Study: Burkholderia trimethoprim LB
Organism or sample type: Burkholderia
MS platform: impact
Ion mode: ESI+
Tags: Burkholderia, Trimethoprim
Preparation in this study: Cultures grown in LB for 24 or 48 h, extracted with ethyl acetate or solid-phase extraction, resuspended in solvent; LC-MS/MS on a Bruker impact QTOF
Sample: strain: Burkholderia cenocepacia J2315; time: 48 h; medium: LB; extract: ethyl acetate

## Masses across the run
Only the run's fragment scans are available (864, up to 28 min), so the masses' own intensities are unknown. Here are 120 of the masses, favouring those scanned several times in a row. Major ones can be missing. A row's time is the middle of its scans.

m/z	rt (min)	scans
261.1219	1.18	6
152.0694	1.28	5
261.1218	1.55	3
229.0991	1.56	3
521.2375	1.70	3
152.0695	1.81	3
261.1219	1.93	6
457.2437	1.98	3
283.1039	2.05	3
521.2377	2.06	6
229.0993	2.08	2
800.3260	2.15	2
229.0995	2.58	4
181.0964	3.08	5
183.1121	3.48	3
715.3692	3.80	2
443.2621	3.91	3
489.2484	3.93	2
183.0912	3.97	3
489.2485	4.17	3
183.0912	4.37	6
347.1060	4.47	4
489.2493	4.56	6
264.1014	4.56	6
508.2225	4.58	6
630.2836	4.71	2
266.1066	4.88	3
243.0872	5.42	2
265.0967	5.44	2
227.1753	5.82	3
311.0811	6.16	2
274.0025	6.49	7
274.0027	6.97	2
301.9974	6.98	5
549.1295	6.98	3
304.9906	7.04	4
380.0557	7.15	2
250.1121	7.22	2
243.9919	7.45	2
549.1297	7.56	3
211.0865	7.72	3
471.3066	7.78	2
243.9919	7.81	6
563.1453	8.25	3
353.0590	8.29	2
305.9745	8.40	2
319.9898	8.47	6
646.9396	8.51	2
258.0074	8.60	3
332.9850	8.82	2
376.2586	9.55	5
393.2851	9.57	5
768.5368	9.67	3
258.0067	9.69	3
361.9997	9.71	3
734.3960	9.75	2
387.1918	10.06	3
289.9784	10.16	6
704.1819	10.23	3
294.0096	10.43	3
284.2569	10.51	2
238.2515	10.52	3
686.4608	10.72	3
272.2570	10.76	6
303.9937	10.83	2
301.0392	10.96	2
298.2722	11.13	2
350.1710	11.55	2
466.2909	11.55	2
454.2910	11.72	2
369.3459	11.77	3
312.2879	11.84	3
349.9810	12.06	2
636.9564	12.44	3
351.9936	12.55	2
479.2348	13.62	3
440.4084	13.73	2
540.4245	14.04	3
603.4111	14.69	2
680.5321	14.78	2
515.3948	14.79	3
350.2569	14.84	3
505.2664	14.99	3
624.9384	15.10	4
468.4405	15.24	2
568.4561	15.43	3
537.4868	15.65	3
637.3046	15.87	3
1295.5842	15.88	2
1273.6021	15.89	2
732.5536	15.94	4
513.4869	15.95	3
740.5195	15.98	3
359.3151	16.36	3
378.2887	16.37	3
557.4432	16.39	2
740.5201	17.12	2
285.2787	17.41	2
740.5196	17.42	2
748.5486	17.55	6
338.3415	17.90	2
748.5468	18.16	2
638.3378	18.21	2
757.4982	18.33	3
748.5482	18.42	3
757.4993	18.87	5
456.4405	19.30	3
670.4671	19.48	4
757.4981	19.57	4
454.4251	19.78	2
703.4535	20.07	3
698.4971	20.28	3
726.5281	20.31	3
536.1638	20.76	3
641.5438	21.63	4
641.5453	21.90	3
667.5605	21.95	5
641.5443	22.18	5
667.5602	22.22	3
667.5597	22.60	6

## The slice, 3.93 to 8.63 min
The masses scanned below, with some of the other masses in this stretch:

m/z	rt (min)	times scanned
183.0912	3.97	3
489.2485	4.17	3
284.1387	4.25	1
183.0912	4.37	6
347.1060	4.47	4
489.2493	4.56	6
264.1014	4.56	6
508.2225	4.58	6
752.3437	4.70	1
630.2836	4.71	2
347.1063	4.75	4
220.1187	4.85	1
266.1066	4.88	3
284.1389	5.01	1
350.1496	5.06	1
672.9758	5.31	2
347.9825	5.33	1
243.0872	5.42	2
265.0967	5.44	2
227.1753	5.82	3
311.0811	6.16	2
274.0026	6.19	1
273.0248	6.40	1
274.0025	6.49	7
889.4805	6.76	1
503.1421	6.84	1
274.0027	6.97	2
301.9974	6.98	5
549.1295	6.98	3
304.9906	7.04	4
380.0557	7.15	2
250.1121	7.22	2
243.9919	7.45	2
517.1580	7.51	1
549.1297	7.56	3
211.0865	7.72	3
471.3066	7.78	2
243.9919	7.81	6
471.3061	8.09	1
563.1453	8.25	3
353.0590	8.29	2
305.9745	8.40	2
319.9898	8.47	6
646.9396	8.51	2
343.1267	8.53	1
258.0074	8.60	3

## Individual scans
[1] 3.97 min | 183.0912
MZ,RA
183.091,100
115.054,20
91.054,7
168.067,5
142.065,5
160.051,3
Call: [M+H]+ of C12H10N2, probably Harman, Cc1nccc2c1[nH]c1ccccc12.
Chance of each structure for C12H10N2 [M+H]+: Harman, Cc1nccc2c1[nH]c1ccccc12: 0.74 | something else: 0.26

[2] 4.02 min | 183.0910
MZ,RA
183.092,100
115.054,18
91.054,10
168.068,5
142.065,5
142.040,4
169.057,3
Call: Peaks explained: 142.065 C10H8N+, 115.054 C9H7+, 91.054 C7H7+. [M+H]+ of C12H10N2, probably Harman, Cc1nccc2c1[nH]c1ccccc12. Class: Harmala alkaloids.
Chance of each structure for C12H10N2 [M+H]+: Harman, Cc1nccc2c1[nH]c1ccccc12: 0.85 | something else: 0.15

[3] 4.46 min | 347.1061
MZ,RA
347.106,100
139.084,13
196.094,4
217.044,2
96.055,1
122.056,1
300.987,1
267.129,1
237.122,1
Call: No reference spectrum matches. Tentative formulas, best first: C11H20N2NaO9+, score 0.16.

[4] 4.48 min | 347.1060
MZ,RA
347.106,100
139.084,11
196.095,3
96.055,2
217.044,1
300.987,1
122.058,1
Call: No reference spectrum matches. Tentative formulas, best first: C11H20N2NaO9+, score 0.18.

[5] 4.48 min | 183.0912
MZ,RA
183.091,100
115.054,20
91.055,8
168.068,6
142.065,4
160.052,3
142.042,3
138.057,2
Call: Peaks explained: 115.054 C9H7+, 91.055 C7H7+. [M+H]+ of C12H10N2, probably Harman, Cc1nccc2c1[nH]c1ccccc12. Class: Harmala alkaloids.
Chance of each structure for C12H10N2 [M+H]+: Harman, Cc1nccc2c1[nH]c1ccccc12: 0.86 | something else: 0.14

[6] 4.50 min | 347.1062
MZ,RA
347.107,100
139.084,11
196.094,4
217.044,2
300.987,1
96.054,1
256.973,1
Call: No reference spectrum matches. Tentative formulas, best first: C11H20N2NaO9+, score 0.09.

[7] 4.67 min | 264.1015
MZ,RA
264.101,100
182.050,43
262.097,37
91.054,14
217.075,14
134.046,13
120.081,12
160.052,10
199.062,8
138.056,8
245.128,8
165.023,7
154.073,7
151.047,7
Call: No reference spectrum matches. No confident formula. By mass alone: 120.081 C8H10N+, 91.054 C7H7+.

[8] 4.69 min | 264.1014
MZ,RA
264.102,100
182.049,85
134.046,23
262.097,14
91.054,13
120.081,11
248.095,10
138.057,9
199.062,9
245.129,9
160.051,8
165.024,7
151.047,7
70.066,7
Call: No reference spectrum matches. Tentative formulas, best first: C9H18N3O4S+, score 0.20. By mass alone: 120.081 C8H10N+, 91.054 C7H7+, 70.066 C4H8N+.

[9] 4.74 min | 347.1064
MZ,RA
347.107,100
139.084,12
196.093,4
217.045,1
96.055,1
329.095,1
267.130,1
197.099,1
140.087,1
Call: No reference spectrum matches. No confident formula.

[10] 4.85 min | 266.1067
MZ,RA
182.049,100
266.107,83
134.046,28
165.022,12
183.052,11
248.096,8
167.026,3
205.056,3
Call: Fragments: 182.049 C6H8N5S+, 134.046 C5H4N5+. [M+H]+ of C11H15N5OS, probably CSc1nc(NCC=C(C)CO)c2[nH]cnc2n1. Class: Imidazopyrimidines.
Chance of each structure for C11H15N5OS [M+H]+: CSc1nc(NCC=C(C)CO)c2[nH]cnc2n1: 0.73 | something else: 0.27

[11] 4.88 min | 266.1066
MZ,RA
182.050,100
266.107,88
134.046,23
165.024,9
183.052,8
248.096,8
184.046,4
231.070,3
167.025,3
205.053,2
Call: Assigned product ions: 182.050 C6H8N5S+, 134.046 C5H4N5+. [M+H]+ of C11H15N5OS, probably CSc1nc(NCC=C(C)CO)c2[nH]cnc2n1. Class: Imidazopyrimidines.
Chance of each structure for C11H15N5OS [M+H]+: CSc1nc(NCC=C(C)CO)c2[nH]cnc2n1: 0.73 | something else: 0.27

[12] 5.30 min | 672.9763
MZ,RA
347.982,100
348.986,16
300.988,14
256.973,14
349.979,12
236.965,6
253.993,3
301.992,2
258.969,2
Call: Reads as inorganic or metal-containing ion.

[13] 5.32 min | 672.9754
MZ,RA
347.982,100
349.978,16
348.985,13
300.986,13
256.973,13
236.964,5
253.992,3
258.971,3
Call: Reads as inorganic or metal-containing ion.

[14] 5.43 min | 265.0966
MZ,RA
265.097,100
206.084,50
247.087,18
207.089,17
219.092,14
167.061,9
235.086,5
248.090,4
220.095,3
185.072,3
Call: Fragment formulas: 247.087 C16H11N2O+, 219.092 C15H11N2+. [M+H]+ of C16H12N2O2, probably Perlolyrine, OCc1ccc(-c2nccc3c2[nH]c2ccccc23)o1.
Chance of each structure for C16H12N2O2 [M+H]+: Perlolyrine, OCc1ccc(-c2nccc3c2[nH]c2ccccc23)o1: 0.74 | something else: 0.26

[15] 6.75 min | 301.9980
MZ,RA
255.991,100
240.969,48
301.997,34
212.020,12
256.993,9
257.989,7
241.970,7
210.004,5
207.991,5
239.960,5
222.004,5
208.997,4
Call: Reads as metal adduct ion.

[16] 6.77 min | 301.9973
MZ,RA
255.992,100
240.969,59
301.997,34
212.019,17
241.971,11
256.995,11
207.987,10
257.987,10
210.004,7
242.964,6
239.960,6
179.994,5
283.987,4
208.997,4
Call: Reads as metal adduct ion.

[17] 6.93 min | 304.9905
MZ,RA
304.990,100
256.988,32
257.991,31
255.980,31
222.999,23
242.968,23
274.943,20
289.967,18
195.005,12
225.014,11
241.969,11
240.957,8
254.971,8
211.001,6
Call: Reads as inorganic or metal-containing ion.

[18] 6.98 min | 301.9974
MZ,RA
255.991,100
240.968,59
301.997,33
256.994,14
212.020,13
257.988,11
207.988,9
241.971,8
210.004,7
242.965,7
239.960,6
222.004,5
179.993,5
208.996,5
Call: Reads as metal adduct ion.

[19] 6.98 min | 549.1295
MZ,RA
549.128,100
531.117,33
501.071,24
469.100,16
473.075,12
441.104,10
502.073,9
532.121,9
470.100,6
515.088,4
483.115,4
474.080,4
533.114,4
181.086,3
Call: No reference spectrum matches. Tentative formulas, best first: C22H31O12P2+, score 0.36. Precursor loses H2O to 531.117.

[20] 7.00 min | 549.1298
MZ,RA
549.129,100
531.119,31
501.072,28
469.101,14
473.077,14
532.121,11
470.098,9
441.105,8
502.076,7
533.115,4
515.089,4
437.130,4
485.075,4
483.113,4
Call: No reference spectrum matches. Tentative formulas, best first: C24H25N2O13+, score 0.26; C31H21N2O8+, score 0.22; C28H25N2O8S+, score 0.21. Precursor loses H2O to 531.119.

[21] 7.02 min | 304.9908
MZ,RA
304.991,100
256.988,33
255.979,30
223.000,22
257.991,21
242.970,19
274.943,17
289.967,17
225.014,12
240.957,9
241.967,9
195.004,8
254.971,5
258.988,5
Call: Reads as inorganic or metal-containing ion.

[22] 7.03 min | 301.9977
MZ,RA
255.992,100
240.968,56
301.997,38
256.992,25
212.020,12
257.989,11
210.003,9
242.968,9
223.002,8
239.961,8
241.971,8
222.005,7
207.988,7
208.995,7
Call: Reads as metal adduct ion.

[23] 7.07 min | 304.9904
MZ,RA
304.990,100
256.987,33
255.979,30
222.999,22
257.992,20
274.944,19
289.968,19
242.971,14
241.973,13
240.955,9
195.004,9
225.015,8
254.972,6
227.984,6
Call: Reads as inorganic or metal-containing ion.

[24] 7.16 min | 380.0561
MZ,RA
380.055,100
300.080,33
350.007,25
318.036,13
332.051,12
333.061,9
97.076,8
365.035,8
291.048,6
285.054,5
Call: Probably not a sample metabolite as such: iron adduct ion, FeC16H20O7+.

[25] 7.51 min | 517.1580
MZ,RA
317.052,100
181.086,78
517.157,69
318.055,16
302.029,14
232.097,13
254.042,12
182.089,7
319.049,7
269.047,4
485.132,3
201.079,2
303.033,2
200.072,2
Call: Peaks explained: 319.049 C13H11N4O4S+, 232.097 C13H14NO3+, 181.086 C10H13O3+. C24H29N4O5S2+; most likely C24H28N4O5S2 as [M+H]+. No structure assigned.

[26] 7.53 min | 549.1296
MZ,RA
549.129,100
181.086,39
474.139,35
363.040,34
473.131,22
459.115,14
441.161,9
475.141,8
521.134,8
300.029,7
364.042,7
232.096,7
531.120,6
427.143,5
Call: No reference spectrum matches. Tentative formulas, best first: C28H25N2O8S+, score 0.12. Precursor loses H2O to 531.120, CO to 521.134.

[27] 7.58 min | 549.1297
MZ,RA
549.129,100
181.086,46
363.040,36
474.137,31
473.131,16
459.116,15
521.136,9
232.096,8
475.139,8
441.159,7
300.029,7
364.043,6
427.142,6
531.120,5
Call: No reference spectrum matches. Tentative formulas, best first: C28H25N2O8S+, score 0.13. Precursor loses CO to 521.136.

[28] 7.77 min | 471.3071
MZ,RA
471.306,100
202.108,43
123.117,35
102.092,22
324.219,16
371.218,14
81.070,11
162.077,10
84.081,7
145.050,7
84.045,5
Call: Assigned ions: 202.108 C9H16NO4+, 162.077 C6H12NO4+, 123.117 C9H15+, 102.092 C5H12NO+, 84.081 C5H10N+, 81.070 C6H9+. Tentative composition C24H43N2O7+.

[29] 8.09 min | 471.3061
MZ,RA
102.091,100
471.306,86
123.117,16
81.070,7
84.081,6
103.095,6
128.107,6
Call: Assigned ions: 128.107 C7H14NO+, 123.117 C9H15+, 102.091 C5H12NO+, 84.081 C5H10N+, 81.070 C6H9+. Tentative composition C24H43N2O7+.

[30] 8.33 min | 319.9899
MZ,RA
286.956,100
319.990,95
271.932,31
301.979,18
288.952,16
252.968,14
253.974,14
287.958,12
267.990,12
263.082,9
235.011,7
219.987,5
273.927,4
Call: Reads as inorganic or metal-containing ion.

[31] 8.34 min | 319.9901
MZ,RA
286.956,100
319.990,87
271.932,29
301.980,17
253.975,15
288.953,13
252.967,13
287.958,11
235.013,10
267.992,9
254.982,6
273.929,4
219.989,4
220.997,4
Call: Reads as inorganic or metal-containing ion.

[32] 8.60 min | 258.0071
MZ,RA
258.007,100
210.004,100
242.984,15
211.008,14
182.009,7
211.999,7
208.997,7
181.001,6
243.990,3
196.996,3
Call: Assigned product ions: 210.004 C9H8NOS2+, 182.009 C8H8NS2+. Tentative composition C10H12NOS3+.
Chance of each structure for C10H11NOS3 [M+H]+: CSc1cc(O)c(SC)c2sc(C)nc12 (in silico): 0.13 | something else: 0.87

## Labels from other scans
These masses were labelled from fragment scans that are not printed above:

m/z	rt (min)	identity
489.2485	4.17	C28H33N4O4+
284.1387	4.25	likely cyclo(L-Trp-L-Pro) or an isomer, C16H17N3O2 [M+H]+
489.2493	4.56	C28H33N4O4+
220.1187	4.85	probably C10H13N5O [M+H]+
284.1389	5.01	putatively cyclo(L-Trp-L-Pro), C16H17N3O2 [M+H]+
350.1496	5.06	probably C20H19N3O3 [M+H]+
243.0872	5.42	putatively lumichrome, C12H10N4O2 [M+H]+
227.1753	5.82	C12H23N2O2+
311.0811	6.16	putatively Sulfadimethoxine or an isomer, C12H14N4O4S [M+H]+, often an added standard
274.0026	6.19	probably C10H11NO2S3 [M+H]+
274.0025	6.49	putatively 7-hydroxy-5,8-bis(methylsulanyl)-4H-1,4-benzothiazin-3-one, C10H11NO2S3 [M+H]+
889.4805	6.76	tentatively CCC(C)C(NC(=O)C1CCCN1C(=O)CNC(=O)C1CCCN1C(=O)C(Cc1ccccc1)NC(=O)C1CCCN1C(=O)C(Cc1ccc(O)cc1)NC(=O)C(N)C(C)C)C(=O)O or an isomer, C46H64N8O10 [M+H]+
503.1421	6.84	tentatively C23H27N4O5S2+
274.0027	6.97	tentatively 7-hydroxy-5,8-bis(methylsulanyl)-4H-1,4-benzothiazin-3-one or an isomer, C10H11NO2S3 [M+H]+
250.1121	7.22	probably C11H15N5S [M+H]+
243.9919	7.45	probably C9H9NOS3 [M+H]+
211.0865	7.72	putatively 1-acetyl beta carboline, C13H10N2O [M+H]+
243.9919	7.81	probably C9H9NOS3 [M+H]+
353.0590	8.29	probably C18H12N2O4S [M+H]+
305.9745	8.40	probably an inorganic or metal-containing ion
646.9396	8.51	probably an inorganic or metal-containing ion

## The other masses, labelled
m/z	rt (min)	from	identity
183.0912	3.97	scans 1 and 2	likely Harman, C12H10N2 [M+H]+
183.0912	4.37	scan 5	likely Harman, C12H10N2 [M+H]+
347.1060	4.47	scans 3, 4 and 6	not assigned
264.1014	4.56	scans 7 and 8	not assigned
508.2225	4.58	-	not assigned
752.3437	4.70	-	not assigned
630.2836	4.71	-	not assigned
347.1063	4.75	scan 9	not assigned
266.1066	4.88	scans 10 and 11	likely CSc1nc(NCC=C(C)CO)c2[nH]cnc2n1, C11H15N5OS [M+H]+
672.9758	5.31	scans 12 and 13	probably an inorganic or metal-containing ion
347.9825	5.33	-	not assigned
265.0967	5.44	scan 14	likely Perlolyrine, C16H12N2O2 [M+H]+
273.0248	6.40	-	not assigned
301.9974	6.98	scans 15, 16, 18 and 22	probably a metal adduct ion
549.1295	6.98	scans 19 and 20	not assigned
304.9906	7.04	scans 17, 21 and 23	probably an inorganic or metal-containing ion
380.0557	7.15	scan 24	probably an iron adduct ion
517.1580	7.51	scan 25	probably C24H28N4O5S2 [M+H]+
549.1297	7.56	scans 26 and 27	not assigned
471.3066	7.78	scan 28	tentatively C24H43N2O7+
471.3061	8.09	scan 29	tentatively C24H43N2O7+
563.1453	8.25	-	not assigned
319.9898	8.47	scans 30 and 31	probably an inorganic or metal-containing ion
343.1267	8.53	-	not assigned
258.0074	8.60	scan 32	tentatively C10H12NOS3+